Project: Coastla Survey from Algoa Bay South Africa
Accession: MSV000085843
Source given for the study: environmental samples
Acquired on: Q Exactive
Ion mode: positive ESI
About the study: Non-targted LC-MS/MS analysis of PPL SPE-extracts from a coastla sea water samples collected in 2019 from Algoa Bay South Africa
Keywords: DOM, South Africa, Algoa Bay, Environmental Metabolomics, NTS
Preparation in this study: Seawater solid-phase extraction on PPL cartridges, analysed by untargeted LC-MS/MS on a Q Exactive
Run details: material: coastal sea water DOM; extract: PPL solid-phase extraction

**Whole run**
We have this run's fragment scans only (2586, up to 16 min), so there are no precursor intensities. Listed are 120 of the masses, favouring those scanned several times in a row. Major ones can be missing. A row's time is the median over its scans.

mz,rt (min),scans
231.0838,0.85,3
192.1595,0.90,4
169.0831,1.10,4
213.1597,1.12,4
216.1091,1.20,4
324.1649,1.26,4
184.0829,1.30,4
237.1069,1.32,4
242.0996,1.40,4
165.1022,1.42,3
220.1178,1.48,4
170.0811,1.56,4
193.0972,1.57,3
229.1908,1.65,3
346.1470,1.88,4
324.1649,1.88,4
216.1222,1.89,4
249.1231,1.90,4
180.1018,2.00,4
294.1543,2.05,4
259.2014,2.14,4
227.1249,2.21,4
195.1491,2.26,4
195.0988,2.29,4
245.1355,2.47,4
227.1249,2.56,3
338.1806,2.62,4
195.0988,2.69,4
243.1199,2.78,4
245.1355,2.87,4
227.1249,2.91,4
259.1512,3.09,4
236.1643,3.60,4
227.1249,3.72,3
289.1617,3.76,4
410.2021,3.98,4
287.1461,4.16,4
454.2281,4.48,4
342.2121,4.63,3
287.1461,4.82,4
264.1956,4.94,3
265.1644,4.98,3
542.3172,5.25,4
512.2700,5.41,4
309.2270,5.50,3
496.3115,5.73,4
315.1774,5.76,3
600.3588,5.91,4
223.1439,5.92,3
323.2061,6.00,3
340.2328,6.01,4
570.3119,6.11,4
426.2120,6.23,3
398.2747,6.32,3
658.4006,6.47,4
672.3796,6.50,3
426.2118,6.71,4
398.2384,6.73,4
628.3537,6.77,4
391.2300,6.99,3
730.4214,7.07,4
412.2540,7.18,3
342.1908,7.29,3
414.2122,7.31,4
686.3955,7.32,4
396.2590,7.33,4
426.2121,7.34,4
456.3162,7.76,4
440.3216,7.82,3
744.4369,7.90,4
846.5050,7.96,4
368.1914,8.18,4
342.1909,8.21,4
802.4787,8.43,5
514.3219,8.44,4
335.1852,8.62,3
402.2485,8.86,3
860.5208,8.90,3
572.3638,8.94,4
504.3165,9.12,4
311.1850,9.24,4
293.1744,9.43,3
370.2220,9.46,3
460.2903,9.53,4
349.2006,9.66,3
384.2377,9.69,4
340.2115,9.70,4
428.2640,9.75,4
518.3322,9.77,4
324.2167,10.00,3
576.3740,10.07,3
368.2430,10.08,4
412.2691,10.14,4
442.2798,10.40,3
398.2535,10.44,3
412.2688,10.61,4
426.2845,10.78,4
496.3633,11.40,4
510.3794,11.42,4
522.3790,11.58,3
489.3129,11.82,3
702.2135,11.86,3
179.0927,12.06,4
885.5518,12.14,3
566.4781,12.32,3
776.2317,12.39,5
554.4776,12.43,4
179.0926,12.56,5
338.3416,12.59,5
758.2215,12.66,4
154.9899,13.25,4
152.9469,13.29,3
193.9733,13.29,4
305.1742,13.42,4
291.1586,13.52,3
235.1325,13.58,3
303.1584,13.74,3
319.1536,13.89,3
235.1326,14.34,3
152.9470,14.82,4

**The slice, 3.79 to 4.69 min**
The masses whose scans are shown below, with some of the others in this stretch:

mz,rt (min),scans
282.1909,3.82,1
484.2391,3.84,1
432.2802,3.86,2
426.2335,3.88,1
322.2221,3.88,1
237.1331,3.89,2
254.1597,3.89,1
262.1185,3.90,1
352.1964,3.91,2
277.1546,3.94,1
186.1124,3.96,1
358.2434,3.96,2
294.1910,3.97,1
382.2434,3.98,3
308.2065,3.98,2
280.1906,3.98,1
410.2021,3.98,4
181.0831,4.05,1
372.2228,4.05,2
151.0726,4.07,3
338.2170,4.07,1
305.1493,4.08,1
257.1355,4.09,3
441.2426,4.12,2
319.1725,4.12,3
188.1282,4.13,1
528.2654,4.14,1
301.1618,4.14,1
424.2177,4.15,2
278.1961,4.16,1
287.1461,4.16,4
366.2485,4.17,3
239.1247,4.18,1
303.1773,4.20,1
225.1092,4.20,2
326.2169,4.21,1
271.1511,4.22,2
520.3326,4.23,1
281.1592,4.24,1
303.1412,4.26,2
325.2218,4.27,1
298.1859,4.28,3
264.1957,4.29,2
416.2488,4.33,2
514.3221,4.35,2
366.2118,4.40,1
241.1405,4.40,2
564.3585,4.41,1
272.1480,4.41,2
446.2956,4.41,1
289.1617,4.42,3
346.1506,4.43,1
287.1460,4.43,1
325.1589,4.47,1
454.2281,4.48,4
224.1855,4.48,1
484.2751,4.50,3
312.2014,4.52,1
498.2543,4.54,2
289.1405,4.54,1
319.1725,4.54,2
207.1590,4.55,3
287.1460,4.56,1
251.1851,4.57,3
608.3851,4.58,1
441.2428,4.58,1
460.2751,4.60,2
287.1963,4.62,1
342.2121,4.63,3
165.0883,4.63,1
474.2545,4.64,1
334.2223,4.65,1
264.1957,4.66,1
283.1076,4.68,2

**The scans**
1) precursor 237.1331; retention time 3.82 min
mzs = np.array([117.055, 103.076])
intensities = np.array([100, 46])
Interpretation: C10H21O6+; most likely C10H20O6 as [M+H]+. No structure assigned.
Peaks: 103.076 C5H11O2+ (C5H10O4 lost); 117.055 C5H9O3+ (C5H12O3 lost)

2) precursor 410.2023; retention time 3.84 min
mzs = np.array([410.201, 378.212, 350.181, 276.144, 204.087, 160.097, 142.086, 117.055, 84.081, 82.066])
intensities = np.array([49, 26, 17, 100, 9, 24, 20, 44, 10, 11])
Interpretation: Precursor ion composition C17H32NO10+; no structure assigned.
Peaks: 117.055 C5H9O3+; 160.097 C7H14NO3+; 204.087 C8H14NO5+; 276.144 C12H22NO6+ (C5H10O4 lost); 350.181 C15H28NO8+ (C2H4O2 lost); 410.201 precursor

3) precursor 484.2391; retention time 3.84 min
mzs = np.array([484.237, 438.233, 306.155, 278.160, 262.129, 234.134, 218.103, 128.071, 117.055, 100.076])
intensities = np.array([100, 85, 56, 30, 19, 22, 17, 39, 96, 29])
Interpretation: C20H38NO12+; most likely C20H37NO12 as [M+H]+. No structure assigned.
Peaks: 100.076 C5H10NO+; 117.055 C5H9O3+; 128.071 C6H10NO2+; 218.103 C9H16NO5+; 234.134 C10H20NO5+; 262.129 C11H20NO6+; 278.160 C12H24NO6+; 306.155 C13H24NO7+ (C7H14O5 lost); 438.233 C19H36NO10+ (CH2O2 lost); 484.237 precursor

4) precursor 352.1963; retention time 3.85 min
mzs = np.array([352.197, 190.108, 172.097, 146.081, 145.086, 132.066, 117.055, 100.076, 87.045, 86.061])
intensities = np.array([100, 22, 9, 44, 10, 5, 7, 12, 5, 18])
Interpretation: Fragments with one fitting formula: 172.097 C8H14NO3+, 146.081 C6H12NO3+, 145.086 C7H13O3+, 132.066 C5H10NO3+, 117.055 C5H9O3+, 100.076 C5H10NO+. Formula: undetermined. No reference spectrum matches.

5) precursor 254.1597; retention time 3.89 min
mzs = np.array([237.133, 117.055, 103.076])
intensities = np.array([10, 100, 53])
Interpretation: Comes out with scan 1, and together they fit one molecule, C10H20O6, as [M+H]+ there and [M+NH4]+ here. The ion is then C10H24NO6+.
Peaks: 103.076 C5H11O2+ (C5H13NO4 lost); 117.055 C5H9O3+; 237.133 C10H21O6+ (NH3 lost)

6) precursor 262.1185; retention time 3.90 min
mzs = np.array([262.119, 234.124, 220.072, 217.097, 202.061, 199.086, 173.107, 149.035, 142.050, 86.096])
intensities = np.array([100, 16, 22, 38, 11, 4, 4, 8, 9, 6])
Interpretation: Imazapyr, C13H15N3O3, [M+H]+, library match (level 2). SMILES CC(C)C1(C)N=C(c2ncccc2C(=O)O)NC1=O.
Peaks: 86.096 C5H12N+ (C8H4N2O3 lost); 149.035 C7H5N2O2+ (C6H11NO lost); 173.107 C11H13N2+ (C2H3NO3 lost); 199.086 C12H11N2O+ (CH5NO2 lost); 202.061 C10H8N3O2+ (C3H8O lost); 217.097 C12H13N2O2+ (CH3NO lost); 220.072 C10H10N3O3+ (C3H6 lost); 234.124 C12H16N3O2+ (CO lost); 262.119 precursor

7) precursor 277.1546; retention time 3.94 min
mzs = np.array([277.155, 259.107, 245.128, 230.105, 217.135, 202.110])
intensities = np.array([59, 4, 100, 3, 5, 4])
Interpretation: Ion formula C15H21N2O3+; adduct and structure open.
Peaks: 217.135 C13H17N2O+ (C2H4O2 lost); 245.128 C14H17N2O2+ (CH4O lost); 277.155 precursor

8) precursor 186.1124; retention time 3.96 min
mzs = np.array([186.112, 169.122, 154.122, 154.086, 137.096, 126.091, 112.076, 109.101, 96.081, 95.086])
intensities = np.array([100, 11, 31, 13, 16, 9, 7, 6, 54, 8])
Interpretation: Ion formula C9H16NO3+; adduct and structure open.
Peaks: 95.086 C7H11+ (C2H5NO3 lost); 96.081 C6H10N+ (C3H6O3 lost); 109.101 C8H13+ (CH3NO3 lost); 112.076 C6H10NO+ (C3H6O2 lost); 126.091 C7H12NO+ (C2H4O2 lost); 154.086 C8H12NO2+ (CH4O lost); 186.112 precursor

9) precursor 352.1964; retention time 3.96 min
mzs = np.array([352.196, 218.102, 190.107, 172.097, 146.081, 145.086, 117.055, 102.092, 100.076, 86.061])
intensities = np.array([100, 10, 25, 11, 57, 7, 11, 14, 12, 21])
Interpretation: Ion formula probably C15H30NO8+. The call may need more than this one scan.
Peaks: 86.061 C4H8NO+; 100.076 C5H10NO+; 102.092 C5H12NO+; 117.055 C5H9O3+; 145.086 C7H13O3+; 146.081 C6H12NO3+; 172.097 C8H14NO3+ (C7H16O5 lost); 190.107 C8H16NO4+ (C7H14O4 lost); 218.102 C9H16NO5+ (C6H14O3 lost); 352.196 precursor

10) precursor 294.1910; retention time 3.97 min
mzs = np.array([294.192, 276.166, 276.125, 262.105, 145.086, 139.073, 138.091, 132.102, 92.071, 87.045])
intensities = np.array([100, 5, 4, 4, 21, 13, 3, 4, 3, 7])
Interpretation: Ion formula C13H28NO6+; adduct and structure open. A better scan would help confirm this.
Peaks: 87.045 C4H7O2+; 145.086 C7H13O3+ (C6H15NO3 lost); 294.192 precursor

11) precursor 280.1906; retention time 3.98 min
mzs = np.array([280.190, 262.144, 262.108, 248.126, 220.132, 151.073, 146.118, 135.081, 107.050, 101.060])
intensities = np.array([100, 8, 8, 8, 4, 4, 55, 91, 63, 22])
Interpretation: C16H26NO3+; most likely C16H25NO3 as [M+H]+. No structure assigned.
Peaks: 101.060 C5H9O2+ (C11H17NO lost); 107.050 C7H7O+ (C9H19NO2 lost); 135.081 C9H11O+ (C7H15NO2 lost); 146.118 C7H16NO2+ (C9H10O lost); 280.190 precursor

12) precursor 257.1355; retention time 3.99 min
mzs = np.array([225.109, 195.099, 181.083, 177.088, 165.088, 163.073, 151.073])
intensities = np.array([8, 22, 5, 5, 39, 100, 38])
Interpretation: Formula: undetermined. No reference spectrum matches.

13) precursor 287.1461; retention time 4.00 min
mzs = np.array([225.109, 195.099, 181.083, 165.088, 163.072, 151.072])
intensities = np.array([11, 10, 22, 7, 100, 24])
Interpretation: Ion formula probably C12H24NaO6+. This ion alone may not settle the call. Some main peaks are unassigned, so the spectrum may be mixed.

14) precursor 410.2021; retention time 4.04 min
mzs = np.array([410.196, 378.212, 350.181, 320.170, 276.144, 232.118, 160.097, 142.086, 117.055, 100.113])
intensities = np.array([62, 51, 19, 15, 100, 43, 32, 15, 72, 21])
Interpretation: Mass differences fit C2H4O2 to 350.181. Formula candidates: C17H32NO10+, score 0.85. Assuming C17H32NO10+: fragment formulas: 350.181 C15H28NO8+, 320.170 C14H26NO7+, 276.144 C12H22NO6+, 232.118 C10H18NO5+, 160.097 C7H14NO3+, 117.055 C5H9O3+. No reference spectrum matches.

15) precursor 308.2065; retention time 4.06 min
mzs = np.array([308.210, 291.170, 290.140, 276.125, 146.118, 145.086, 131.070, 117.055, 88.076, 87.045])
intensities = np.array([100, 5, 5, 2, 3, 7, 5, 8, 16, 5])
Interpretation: Formula candidates: C14H30NO6+, score 0.64. Assuming C14H30NO6+: fragment formulas: 145.086 C7H13O3+, 131.070 C6H11O3+, 117.055 C5H9O3+, 87.045 C4H7O2+. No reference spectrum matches.

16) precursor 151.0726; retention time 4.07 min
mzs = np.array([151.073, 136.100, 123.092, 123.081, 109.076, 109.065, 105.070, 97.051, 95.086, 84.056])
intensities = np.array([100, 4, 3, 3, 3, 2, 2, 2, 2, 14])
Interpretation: Fragments with one fitting formula: 109.076 C6H9N2+, 109.065 C7H9O+, 97.051 C3H5N4+, 95.086 C7H11+, 84.056 C3H6N3+. Formula: undetermined. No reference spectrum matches.

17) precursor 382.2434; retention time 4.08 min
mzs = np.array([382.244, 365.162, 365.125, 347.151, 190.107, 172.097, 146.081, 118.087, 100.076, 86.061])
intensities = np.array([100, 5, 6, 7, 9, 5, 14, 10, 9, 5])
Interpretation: Ion formula probably C17H36NO8+. This ion alone may not settle the call.
Peaks: 86.061 C4H8NO+; 100.076 C5H10NO+; 118.087 C5H12NO2+; 146.081 C6H12NO3+; 172.097 C8H14NO3+; 190.107 C8H16NO4+ (C9H20O4 lost); 382.244 precursor

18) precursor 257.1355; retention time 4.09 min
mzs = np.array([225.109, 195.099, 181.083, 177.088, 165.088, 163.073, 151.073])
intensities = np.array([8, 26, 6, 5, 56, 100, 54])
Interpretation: Ion formula probably C9H17N6O3+.
Peaks: 163.073 C6H7N6+; 165.088 C6H9N6+ (C3H8O3 lost); 177.088 C7H9N6+; 181.083 C6H9N6O+ (C3H8O2 lost); 195.099 C7H11N6O+ (C2H6O2 lost); 225.109 C8H13N6O2+ (CH4O lost)
Possible structures for C9H16N6O3 [M+H]+ (probability): COCNc1nc(NCC=O)nc(NCOC)n1: 0.11; N-[4,6-bis(methoxymethylamino)-1,3,5-triazin-2-yl]acetamide, COCNc1nc(NCOC)nc(NC(C)=O)n1: 0.05; other: 0.84

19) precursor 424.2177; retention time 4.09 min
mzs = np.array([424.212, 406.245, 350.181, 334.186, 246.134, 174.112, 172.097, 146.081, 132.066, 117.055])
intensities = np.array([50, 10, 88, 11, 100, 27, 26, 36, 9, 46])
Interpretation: Formula candidates: C18H34NO10+, score 0.89. Assuming C18H34NO10+: fragment formulas: 350.181 C15H28NO8+, 334.186 C15H28NO7+, 246.134 C11H20NO5+, 174.112 C8H16NO3+, 172.097 C8H14NO3+, 117.055 C5H9O3+. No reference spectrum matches.

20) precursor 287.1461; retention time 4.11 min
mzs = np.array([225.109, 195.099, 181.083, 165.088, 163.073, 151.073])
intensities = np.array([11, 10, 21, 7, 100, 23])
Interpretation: Ion formula probably C12H24NaO6+. This ion alone may not settle the call. Some main peaks are unassigned, so the spectrum may be mixed.

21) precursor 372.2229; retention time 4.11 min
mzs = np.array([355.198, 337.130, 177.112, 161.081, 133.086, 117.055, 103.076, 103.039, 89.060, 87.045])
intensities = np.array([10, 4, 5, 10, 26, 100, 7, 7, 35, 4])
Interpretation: Likely COC(=O)COCCOCCOCCOCCOCCOCCO (C15H30O9, [M+NH4]+). Class: Carboxylic acids and derivatives.
Peaks: 89.060 C4H9O2+ (piece *CCOCCO); 103.039 C4H7O3+; 103.076 C5H11O2+; 117.055 C5H9O3+; 133.086 C6H13O3+ (piece *CCOCCOCCO); 161.081 C7H13O4+; 177.112 C8H17O4+ (piece *CCOCCOCCOCCO)
Possible structures for C15H30O9 [M+NH4]+ (probability): COC(=O)COCCOCCOCCOCCOCCOCCO: 0.73; O=C(O)CCOCCOCCOCCOCCOCCOCCO: 0.05; other: 0.22

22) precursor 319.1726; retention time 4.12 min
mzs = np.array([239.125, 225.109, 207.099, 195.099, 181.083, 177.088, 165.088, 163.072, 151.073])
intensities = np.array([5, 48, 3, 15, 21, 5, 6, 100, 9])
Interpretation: Tentatively COCN(CO)c1nc(NCO)nc(N(COC)COC)n1 or a related isomer (C11H22N6O5, [M+H]+).
Peaks: 177.088 C6H13N2O4+ (C5H10N4O lost); 181.083 C5H13N2O5+ (C6H10N4 lost); 195.099 C6H15N2O5+ (C5H8N4 lost); 225.109 C8H13N6O2+; 239.125 C9H15N6O2+
Possible structures for C11H22N6O5 [M+H]+ (probability): COCN(CO)c1nc(NCO)nc(N(COC)COC)n1: 0.30; COCNc1nc(N(CO)COC)nc(N(CO)COC)n1: 0.24; other: 0.46

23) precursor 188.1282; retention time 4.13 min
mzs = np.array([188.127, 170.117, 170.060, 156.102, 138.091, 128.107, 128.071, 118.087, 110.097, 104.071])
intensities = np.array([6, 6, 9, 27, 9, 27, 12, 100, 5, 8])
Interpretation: Ion formula C9H18NO3+; adduct and structure open.
Peaks: 104.071 C4H10NO2+ (C5H8O lost); 110.097 C7H12N+ (C2H6O3 lost); 118.087 C5H12NO2+ (C4H6O lost); 128.071 C6H10NO2+ (C3H8O lost); 128.107 C7H14NO+ (C2H4O2 lost); 138.091 C8H12NO+; 156.102 C8H14NO2+ (CH4O lost); 170.117 C9H16NO2+ (H2O lost); 188.127 precursor

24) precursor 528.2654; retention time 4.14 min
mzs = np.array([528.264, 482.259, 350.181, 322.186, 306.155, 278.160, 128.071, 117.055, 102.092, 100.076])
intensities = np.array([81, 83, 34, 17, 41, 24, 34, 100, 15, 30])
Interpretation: Ion formula C22H42NO13+; adduct and structure open. Class: Carboxylic acids and derivatives.
Peaks: 100.076 C5H10NO+; 102.092 C5H12NO+; 117.055 C5H9O3+; 128.071 C6H10NO2+; 278.160 C12H24NO6+; 306.155 C13H24NO7+; 322.186 C14H28NO7+; 350.181 C15H28NO8+ (C7H14O5 lost); 482.259 C21H40NO11+ (CH2O2 lost); 528.264 precursor

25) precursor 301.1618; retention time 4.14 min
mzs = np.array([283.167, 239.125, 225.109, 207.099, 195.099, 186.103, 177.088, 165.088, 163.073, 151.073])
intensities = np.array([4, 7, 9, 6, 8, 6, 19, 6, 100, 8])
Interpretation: C11H21N6O4+; most likely C11H20N6O4 as [M+H]+. No structure assigned.
Peaks: 163.073 C6H7N6+; 165.088 C6H9N6+ (C5H12O4 lost); 195.099 C7H11N6O+ (C4H10O3 lost); 207.099 C8H11N6O+; 225.109 C8H13N6O2+ (C3H8O2 lost); 239.125 C9H15N6O2+ (C2H6O2 lost)
Possible structures (probability): COCNc1nc(N(CO)COC)nc(N(CO)COC)n1 as [M+H-H2O]+: 0.18; COCNc1nc(NC(C)=O)nc(N(COC)COC)n1 as [M+H]+: 0.07; COCN(CO)c1nc(NCO)nc(N(COC)COC)n1 as [M+H-H2O]+: 0.06; COCNc1nc(N(C)COC)nc(N(C=O)COC)n1 as [M+H]+: 0.04; other: 0.65

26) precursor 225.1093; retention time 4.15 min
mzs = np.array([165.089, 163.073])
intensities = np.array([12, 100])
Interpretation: Mass differences fit C2H4O2 to 165.089. Formula: undetermined. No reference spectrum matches.

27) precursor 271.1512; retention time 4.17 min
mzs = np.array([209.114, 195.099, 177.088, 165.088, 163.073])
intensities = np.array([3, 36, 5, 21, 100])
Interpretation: Ion formula C10H19N6O3+; adduct and structure open. This ion alone may not settle the call.

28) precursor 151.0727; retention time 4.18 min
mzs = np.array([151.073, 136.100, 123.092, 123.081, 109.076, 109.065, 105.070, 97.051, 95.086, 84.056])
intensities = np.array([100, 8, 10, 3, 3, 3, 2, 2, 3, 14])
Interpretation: Fragments with one fitting formula: 109.076 C6H9N2+, 109.065 C7H9O+, 97.051 C3H5N4+, 95.086 C7H11+, 84.056 C3H6N3+. Formula: undetermined. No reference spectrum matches.

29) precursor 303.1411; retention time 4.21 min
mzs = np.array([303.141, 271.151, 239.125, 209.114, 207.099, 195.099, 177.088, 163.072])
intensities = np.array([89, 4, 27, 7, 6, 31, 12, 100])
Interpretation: C12H24NaO7+; most likely C12H24O7 as [M+Na]+. No structure assigned. This ion alone may not settle the call.
Peaks: 195.099 C9H16NaO3+ (C3H8O4 lost); 209.114 C10H18NaO3+ (C2H6O4 lost); 239.125 C11H20NaO4+ (CH2O2 + H2O lost); 303.141 precursor

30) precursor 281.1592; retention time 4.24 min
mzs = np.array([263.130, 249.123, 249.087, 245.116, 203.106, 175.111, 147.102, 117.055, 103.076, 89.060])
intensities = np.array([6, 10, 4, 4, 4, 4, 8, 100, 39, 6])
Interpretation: Appears at about the same time as scan 29, and together they fit one molecule, C12H24O7, as [M+Na]+ there and [M+H]+ here. That would make the ion C12H25O7+.
Peaks: 89.060 C4H9O2+ (C8H16O5 lost); 103.076 C5H11O2+ (C7H14O5 lost); 117.055 C5H9O3+ (C7H16O4 lost); 147.102 C7H15O3+ (C5H10O4 lost)
Possible structures for C12H24O7 [M+H]+ (probability): COCCOCCOCCOCCOCC(=O)OC: 0.47; COCCOCCOCCOCCOC(=O)COC: 0.04; other: 0.49

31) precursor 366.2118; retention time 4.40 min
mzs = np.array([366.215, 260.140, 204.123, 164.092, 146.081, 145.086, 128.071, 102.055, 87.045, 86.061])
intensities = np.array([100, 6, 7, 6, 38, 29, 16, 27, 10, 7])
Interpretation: Formula candidates: C16H32NO8+, score 0.83. Assuming C16H32NO8+: peaks explained: 204.123 C9H18NO4+, 164.092 C6H14NO4+, 145.086 C7H13O3+, 87.045 C4H7O2+. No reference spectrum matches.

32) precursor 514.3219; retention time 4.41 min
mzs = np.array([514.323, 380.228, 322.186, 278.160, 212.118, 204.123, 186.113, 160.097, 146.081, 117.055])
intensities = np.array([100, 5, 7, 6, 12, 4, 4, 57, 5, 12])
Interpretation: C23H48NO11+; most likely C23H47NO11 as [M+H]+. No structure assigned.
Peaks: 117.055 C5H9O3+; 146.081 C6H12NO3+; 160.097 C7H14NO3+; 186.113 C9H16NO3+; 204.123 C9H18NO4+; 278.160 C12H24NO6+; 322.186 C14H28NO7+ (C9H20O4 lost); 380.228 C17H34NO8+ (C6H14O3 lost); 514.323 precursor

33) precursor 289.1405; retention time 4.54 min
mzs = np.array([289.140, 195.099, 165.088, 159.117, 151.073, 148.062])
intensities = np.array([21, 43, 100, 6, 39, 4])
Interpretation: Ion formula probably C15H22NaO4+. This ion alone may not settle the call.
Peaks: 151.073 C7H12NaO2+ (C8H10O2 lost); 159.117 C12H15+ (C3H7NaO4 lost); 165.088 C8H14NaO2+ (C7H8O2 lost); 195.099 C9H16NaO3+ (C6H6O lost); 289.140 precursor

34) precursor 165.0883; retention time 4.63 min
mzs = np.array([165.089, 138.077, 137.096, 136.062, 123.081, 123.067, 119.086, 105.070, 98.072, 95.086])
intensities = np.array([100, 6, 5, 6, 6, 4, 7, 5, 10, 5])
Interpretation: Ion formula probably C6H9N6+.

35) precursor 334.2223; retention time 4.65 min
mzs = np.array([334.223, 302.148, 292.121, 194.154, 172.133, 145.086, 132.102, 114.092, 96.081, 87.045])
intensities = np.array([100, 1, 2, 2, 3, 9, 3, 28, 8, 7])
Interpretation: Ion formula probably C16H32NO6+.
Peaks: 87.045 C4H7O2+; 96.081 C6H10N+; 114.092 C6H12NO+; 132.102 C6H14NO2+; 145.086 C7H13O3+ (C9H19NO3 lost); 172.133 C9H18NO2+ (C7H14O4 lost); 334.223 precursor

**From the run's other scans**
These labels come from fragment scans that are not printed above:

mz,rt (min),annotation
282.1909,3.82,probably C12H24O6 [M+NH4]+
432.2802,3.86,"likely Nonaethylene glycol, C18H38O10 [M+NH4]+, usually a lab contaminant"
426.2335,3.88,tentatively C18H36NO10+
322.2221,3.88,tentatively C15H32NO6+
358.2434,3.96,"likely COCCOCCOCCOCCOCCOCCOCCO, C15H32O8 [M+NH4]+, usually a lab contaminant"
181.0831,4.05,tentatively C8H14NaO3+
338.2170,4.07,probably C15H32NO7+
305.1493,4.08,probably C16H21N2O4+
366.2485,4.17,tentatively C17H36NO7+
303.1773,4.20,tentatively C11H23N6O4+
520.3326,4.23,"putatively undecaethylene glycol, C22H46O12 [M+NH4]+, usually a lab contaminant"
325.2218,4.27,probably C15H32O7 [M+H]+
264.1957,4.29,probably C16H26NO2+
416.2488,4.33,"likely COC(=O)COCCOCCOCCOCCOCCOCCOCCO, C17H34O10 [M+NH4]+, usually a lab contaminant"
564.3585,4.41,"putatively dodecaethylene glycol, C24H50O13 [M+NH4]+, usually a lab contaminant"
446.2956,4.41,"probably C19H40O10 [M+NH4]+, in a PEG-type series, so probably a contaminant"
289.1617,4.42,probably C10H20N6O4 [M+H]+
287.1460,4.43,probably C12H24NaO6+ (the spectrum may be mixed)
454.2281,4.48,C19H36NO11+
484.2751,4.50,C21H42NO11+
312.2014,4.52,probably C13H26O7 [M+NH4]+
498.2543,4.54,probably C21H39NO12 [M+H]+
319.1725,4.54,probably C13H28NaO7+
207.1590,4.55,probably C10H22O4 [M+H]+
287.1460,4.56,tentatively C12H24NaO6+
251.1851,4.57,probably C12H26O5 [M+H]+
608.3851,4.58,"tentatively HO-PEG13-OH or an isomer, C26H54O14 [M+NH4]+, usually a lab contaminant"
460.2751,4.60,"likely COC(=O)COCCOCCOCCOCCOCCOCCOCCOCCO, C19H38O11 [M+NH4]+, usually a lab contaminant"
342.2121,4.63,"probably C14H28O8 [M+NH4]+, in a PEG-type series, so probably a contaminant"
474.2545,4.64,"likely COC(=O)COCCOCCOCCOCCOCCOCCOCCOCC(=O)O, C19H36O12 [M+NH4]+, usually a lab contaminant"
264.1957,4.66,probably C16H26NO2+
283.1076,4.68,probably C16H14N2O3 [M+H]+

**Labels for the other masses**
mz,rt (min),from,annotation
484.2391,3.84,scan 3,"probably C20H37NO12 [M+H]+, in a PEG-type series, so probably a contaminant"
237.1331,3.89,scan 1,probably C10H20O6 [M+H]+
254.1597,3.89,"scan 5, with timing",probably [M+NH4]+ of the molecule that gives 237.1331 (C10H20O6)
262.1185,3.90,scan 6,"putatively Imazapyr, C13H15N3O3 [M+H]+"
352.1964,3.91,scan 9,tentatively C15H30NO8+
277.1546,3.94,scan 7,C15H21N2O3+
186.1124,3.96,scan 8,C9H16NO3+
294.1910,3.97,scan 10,probably C13H28NO6+
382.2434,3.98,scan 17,tentatively C17H36NO8+
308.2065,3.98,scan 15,not assigned
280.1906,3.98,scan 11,probably C16H25NO3 [M+H]+
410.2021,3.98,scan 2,C17H32NO10+
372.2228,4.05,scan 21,"likely COC(=O)COCCOCCOCCOCCOCCOCCO, C15H30O9 [M+NH4]+, usually a lab contaminant"
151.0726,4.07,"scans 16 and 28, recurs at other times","not assigned (perhaps background, or a peak's tail)"
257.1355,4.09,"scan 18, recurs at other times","tentatively C9H17N6O3+ (perhaps background, or a peak's tail)"
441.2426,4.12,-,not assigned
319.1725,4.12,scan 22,"tentatively COCN(CO)c1nc(NCO)nc(N(COC)COC)n1 or an isomer, C11H22N6O5 [M+H]+, usually a lab contaminant"
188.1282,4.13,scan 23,C9H18NO3+
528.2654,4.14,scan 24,"C22H42NO13+, in a PEG-type series, so probably a contaminant"
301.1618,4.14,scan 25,probably C11H20N6O4 [M+H]+
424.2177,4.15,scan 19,not assigned
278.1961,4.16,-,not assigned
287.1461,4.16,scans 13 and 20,tentatively C12H24NaO6+ (the spectrum may be mixed)
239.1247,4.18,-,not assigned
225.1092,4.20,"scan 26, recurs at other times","not assigned (perhaps background, or a peak's tail)"
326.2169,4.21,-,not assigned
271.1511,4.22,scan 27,probably C10H19N6O3+
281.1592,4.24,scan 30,probably C12H24O7 [M+H]+
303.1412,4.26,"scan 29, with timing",probably [M+Na]+ of the molecule that gives 281.1592 (C12H24O7)
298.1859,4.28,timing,probably [M+NH4]+ of the molecule that gives 281.1592 (C12H24O7)
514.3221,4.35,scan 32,probably C23H47NO11 [M+H]+
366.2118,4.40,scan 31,not assigned
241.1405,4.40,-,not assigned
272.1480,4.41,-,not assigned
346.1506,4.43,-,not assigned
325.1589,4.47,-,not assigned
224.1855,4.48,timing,probably [M+NH4]+ of the molecule that gives 207.1590 (C10H22O4)
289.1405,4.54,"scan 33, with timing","tentatively C15H22NaO4+, though it may just be [M+K]+ of the molecule that gives 251.1851 (C12H26O5)"
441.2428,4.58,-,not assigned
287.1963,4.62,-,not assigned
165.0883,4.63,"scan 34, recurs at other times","tentatively C6H9N6+ (perhaps background, or a peak's tail)"
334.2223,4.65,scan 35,tentatively C16H32NO6+

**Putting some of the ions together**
- At 3.89 min, 2 masses probably come from one molecule, C10H20O6: 237.1331 [M+H]+ and 254.1597 [M+NH4]+.
- At 4.24 min, 3 masses probably come from one molecule, C12H24O7: 281.1592 [M+H]+, 303.1412 [M+Na]+ and 298.1859 [M+NH4]+.
- At 4.55 min, 2 masses probably come from one molecule, C10H22O4: 207.1590 [M+H]+ and 224.1855 [M+NH4]+.